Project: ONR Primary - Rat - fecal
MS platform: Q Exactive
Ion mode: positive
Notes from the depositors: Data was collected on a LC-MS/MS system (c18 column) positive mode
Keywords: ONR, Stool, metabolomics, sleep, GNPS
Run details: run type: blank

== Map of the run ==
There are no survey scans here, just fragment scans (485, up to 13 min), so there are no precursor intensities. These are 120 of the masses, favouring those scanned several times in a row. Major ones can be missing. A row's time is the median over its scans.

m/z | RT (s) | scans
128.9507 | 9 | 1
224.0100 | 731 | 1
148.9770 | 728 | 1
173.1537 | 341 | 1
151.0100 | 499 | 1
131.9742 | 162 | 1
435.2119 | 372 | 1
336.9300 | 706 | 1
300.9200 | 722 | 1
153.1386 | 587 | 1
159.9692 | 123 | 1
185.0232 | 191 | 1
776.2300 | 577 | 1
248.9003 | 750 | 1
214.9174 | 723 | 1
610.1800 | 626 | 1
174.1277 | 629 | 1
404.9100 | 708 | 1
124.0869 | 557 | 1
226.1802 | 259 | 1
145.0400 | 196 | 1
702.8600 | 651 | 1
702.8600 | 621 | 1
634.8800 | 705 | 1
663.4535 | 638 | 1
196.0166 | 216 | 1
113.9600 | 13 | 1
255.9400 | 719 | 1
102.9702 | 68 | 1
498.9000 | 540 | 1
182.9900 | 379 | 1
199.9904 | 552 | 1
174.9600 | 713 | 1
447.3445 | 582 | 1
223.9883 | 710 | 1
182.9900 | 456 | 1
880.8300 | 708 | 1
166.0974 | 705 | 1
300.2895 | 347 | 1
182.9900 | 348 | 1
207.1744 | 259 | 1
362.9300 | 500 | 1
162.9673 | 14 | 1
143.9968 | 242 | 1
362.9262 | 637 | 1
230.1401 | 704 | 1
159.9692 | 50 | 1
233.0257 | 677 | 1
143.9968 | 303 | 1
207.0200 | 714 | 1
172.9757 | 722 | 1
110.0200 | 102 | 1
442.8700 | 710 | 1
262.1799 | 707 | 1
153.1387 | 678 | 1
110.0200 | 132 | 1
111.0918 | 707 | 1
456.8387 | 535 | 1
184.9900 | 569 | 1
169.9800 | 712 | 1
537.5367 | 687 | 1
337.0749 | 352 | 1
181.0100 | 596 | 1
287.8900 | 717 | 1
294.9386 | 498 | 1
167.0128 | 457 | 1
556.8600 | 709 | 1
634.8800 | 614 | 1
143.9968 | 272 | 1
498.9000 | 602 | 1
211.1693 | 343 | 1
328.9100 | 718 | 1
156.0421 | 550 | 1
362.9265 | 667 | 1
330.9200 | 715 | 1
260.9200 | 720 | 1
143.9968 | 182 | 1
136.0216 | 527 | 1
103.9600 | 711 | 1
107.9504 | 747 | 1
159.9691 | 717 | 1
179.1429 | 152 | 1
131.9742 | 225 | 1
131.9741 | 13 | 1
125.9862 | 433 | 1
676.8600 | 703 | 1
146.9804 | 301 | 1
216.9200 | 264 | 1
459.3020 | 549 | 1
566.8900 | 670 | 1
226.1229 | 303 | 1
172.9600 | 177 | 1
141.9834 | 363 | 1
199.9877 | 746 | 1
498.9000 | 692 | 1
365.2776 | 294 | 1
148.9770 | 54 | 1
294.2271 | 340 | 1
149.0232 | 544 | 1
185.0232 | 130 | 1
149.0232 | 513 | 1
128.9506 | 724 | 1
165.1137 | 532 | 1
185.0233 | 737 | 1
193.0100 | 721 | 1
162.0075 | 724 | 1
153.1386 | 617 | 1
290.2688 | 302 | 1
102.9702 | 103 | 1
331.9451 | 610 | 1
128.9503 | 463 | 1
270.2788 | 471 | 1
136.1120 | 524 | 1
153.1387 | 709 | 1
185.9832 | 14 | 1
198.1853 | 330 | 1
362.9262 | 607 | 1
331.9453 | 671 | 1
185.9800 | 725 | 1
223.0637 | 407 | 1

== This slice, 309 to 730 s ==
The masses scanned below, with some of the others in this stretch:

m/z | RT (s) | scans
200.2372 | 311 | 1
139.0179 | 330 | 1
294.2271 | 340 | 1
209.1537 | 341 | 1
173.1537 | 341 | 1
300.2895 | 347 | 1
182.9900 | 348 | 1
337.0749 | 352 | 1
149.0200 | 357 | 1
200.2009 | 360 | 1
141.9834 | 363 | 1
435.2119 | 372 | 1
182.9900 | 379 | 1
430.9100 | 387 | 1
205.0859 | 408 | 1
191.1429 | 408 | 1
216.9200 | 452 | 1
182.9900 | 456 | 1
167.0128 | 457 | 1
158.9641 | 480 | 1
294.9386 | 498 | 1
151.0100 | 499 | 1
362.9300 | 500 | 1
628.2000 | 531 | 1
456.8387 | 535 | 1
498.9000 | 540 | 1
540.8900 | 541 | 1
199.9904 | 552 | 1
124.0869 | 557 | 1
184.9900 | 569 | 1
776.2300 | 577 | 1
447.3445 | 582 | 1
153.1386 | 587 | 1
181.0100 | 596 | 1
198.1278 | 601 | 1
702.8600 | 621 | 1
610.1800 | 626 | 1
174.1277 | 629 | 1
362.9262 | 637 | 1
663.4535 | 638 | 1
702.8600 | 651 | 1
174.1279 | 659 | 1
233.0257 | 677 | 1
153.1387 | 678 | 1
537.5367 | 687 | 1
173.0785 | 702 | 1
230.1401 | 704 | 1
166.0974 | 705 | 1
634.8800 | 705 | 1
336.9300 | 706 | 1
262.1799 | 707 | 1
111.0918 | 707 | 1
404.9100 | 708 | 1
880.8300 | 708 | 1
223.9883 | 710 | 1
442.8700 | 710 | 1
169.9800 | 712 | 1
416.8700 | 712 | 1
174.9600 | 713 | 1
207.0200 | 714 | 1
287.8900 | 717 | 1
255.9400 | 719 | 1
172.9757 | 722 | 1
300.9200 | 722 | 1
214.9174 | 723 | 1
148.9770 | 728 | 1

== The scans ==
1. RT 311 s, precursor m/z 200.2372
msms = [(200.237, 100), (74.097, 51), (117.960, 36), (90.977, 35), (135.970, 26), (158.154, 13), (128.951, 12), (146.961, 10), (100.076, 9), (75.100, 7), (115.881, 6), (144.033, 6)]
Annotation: The ion is C13H30N+.

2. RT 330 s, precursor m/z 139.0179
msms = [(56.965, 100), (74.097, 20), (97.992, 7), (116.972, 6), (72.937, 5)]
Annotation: Likely inorganic or metal-containing ion. Estimated probability 0.80.

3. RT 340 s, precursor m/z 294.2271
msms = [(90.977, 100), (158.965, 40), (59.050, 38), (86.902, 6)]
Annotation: Ion formula probably C14H32NO5+. Some main peaks are unassigned, so the spectrum may be mixed.

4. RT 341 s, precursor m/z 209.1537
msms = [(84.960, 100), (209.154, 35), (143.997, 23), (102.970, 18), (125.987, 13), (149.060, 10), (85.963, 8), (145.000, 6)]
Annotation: Ion formula probably C13H21O2+. The call may need more than this one scan. Some main peaks are unassigned, so the spectrum may be mixed.

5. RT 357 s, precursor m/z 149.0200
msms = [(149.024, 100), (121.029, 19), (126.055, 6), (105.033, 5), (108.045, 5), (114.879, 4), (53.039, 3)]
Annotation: No confident formula. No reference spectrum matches.

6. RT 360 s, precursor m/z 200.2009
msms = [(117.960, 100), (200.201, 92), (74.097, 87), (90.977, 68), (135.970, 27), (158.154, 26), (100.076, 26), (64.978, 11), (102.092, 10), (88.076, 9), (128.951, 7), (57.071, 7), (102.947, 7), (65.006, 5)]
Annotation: C12H26NO+; most likely C12H25NO as [M+H]+. No structure assigned.

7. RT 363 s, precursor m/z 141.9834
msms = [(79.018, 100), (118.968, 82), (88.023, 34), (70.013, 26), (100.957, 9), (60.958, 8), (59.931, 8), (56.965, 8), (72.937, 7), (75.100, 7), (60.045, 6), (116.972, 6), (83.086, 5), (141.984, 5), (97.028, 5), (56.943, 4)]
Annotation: No confident formula. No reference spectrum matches.

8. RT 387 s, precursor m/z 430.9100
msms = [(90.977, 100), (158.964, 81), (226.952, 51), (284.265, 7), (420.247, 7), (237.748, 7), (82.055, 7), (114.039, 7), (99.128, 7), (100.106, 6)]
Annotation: Likely salt cluster ion. Estimated probability 0.80.

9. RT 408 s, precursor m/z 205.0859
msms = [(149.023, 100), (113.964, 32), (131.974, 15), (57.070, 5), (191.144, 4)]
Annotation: [M+H-H2O]+ of C12H14O4, probably Monobutyl phthalate, CCCCOC(=O)c1ccccc1C(=O)O. Estimated probability 0.73.
Structure candidates for C12H14O4 [M+H-H2O]+, most likely first: Monobutyl phthalate, CCCCOC(=O)c1ccccc1C(=O)O 73%; not listed 27%
Peak formulas, by exact mass: 149.023 C8H5O3+ (C4H8 lost); 57.070 C4H9+

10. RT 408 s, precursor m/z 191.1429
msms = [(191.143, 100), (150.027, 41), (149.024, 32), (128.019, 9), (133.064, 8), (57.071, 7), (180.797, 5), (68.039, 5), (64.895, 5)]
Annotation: Ion formula probably C13H19O+. Another ion of the same compound would help confirm this.

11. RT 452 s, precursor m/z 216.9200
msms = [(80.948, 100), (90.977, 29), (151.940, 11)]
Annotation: Likely inorganic or metal-containing ion. Estimated probability 0.80.

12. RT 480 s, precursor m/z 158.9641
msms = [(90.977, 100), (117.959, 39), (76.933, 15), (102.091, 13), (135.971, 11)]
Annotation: Likely salt cluster ion. Estimated probability 0.80.

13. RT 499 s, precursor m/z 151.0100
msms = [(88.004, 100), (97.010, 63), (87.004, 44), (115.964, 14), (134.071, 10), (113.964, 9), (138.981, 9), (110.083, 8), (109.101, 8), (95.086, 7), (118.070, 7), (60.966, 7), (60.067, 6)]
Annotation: No confident formula. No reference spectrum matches.

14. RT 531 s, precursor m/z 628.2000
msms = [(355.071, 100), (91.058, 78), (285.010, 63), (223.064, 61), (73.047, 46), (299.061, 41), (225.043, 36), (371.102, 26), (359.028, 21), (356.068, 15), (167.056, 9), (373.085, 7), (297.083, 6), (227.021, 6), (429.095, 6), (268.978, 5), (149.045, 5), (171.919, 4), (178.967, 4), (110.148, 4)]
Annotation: Likely siloxane background ion. Estimated probability 0.95.

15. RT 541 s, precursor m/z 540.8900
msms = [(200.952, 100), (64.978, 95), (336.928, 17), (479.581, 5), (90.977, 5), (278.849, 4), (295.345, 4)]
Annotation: Likely inorganic or metal-containing ion. Estimated probability 0.80.

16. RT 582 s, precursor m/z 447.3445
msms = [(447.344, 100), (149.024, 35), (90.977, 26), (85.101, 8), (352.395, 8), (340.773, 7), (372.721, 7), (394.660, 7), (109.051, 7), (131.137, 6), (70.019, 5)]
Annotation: Ion formula probably C26H48NaO4+. This scan alone may not settle the call.

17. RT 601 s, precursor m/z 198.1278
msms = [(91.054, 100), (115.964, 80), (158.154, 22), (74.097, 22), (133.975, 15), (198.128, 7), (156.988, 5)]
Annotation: The ion is C14H16N+.

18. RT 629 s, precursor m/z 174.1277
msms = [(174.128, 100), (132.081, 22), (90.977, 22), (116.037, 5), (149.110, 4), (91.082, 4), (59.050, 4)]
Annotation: The ion is C12H16N+.

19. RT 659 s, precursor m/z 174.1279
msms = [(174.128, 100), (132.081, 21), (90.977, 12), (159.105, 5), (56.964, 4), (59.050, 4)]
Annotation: C12H16N+; most likely C12H15N as [M+H]+. No structure assigned. Estimated probability 0.90.
Structure candidates for C12H15N [M+H]+, most likely first: 2,2,4-Trimethyl-1,2-dihydroquinoline, CC1=CC(C)(C)Nc2ccccc21 37%; 6-methyl-7-propan-2-yl-2H-indole, Cc1ccc2c(c1C(C)C)=NCC=2 9%; 5-isocyano-1,3-dimethyl-2-propan-2-ylbenzene, [C-]#[N+]c1cc(C)c(C(C)C)c(C)c1 3%; not listed 51%
Peak formulas, by exact mass: 174.128 C12H16N+ (precursor); 159.105 C11H13N+•; 132.081 C9H10N+ (C3H6 lost)

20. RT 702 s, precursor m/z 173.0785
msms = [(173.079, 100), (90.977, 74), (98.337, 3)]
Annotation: Ion formula probably C6H14NaO4+.

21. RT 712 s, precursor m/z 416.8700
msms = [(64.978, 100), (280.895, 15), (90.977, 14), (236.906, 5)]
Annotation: Likely inorganic or metal-containing ion. Estimated probability 0.80.

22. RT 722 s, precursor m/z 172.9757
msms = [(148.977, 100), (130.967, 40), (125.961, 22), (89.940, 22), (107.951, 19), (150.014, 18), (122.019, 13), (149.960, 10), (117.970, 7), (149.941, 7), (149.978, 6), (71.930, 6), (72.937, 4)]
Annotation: Likely inorganic or metal-containing ion. Estimated probability 0.80.

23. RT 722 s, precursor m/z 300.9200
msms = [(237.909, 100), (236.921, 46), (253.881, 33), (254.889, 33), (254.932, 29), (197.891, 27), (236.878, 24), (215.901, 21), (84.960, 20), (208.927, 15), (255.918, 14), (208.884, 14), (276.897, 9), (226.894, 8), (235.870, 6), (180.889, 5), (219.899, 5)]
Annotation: Likely inorganic or metal-containing ion. Estimated probability 0.80.

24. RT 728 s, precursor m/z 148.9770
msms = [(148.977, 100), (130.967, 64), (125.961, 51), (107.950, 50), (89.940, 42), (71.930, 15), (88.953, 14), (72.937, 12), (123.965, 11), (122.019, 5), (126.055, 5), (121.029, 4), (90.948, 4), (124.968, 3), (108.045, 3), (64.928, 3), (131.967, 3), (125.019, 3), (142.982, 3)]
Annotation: Likely inorganic or metal-containing ion. Estimated probability 0.80.

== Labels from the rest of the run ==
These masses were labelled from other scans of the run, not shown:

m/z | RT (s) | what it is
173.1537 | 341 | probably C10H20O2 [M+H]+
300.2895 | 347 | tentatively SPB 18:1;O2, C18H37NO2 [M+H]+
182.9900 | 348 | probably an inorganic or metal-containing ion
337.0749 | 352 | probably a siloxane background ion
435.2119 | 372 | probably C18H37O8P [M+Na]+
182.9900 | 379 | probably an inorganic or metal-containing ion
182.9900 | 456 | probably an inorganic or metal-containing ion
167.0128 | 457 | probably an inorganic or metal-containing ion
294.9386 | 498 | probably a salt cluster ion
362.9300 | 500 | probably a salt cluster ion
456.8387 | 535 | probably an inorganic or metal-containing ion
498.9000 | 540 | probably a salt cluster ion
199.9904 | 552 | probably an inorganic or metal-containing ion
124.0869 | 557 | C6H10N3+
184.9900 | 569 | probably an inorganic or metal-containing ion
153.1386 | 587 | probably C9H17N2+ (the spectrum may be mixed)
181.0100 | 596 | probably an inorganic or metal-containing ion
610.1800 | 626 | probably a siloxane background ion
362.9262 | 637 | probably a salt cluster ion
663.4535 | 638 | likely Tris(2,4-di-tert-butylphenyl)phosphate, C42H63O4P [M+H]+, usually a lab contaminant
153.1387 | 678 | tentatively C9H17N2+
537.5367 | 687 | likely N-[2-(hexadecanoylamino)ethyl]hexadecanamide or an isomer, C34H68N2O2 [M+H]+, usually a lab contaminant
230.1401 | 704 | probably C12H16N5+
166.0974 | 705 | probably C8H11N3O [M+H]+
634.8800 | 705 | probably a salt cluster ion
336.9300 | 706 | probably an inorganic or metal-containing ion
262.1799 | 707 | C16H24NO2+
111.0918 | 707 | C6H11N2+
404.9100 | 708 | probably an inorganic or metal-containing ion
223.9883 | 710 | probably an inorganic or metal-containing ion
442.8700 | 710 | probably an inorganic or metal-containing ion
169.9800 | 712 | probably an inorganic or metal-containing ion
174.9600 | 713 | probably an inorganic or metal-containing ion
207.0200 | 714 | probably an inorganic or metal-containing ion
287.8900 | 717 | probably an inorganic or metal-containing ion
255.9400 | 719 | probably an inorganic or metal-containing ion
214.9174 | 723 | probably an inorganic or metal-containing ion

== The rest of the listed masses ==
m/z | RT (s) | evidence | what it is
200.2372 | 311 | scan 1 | probably C13H30N+
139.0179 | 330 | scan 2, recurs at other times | probably an inorganic or metal-containing ion (perhaps background, or a peak's tail)
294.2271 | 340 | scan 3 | tentatively C14H32NO5+ (the spectrum may be mixed)
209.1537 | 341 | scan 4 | tentatively C13H21O2+ (the spectrum may be mixed)
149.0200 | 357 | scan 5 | unknown
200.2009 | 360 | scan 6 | probably C12H25NO [M+H]+
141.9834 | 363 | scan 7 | unknown
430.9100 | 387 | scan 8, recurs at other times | probably a salt cluster ion (perhaps background, or a peak's tail)
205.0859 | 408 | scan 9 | likely Monobutyl phthalate, C12H14O4 [M+H-H2O]+, usually a lab contaminant
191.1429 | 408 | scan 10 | tentatively C13H19O+
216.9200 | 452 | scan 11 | probably an inorganic or metal-containing ion
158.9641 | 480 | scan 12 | probably a salt cluster ion
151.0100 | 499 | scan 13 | unknown
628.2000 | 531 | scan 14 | probably a siloxane background ion
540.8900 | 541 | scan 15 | probably an inorganic or metal-containing ion
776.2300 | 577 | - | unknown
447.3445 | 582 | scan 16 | tentatively C26H48NaO4+
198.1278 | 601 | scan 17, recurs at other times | probably C14H16N+ (perhaps background, or a peak's tail)
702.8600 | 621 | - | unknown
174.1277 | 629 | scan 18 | probably C12H16N+
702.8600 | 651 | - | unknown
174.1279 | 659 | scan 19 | probably C12H15N [M+H]+
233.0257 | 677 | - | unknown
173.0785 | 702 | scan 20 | tentatively C6H14NaO4+
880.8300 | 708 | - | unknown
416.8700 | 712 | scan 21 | probably an inorganic or metal-containing ion
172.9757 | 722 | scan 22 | probably an inorganic or metal-containing ion
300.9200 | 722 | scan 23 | probably an inorganic or metal-containing ion
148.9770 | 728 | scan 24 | probably an inorganic or metal-containing ion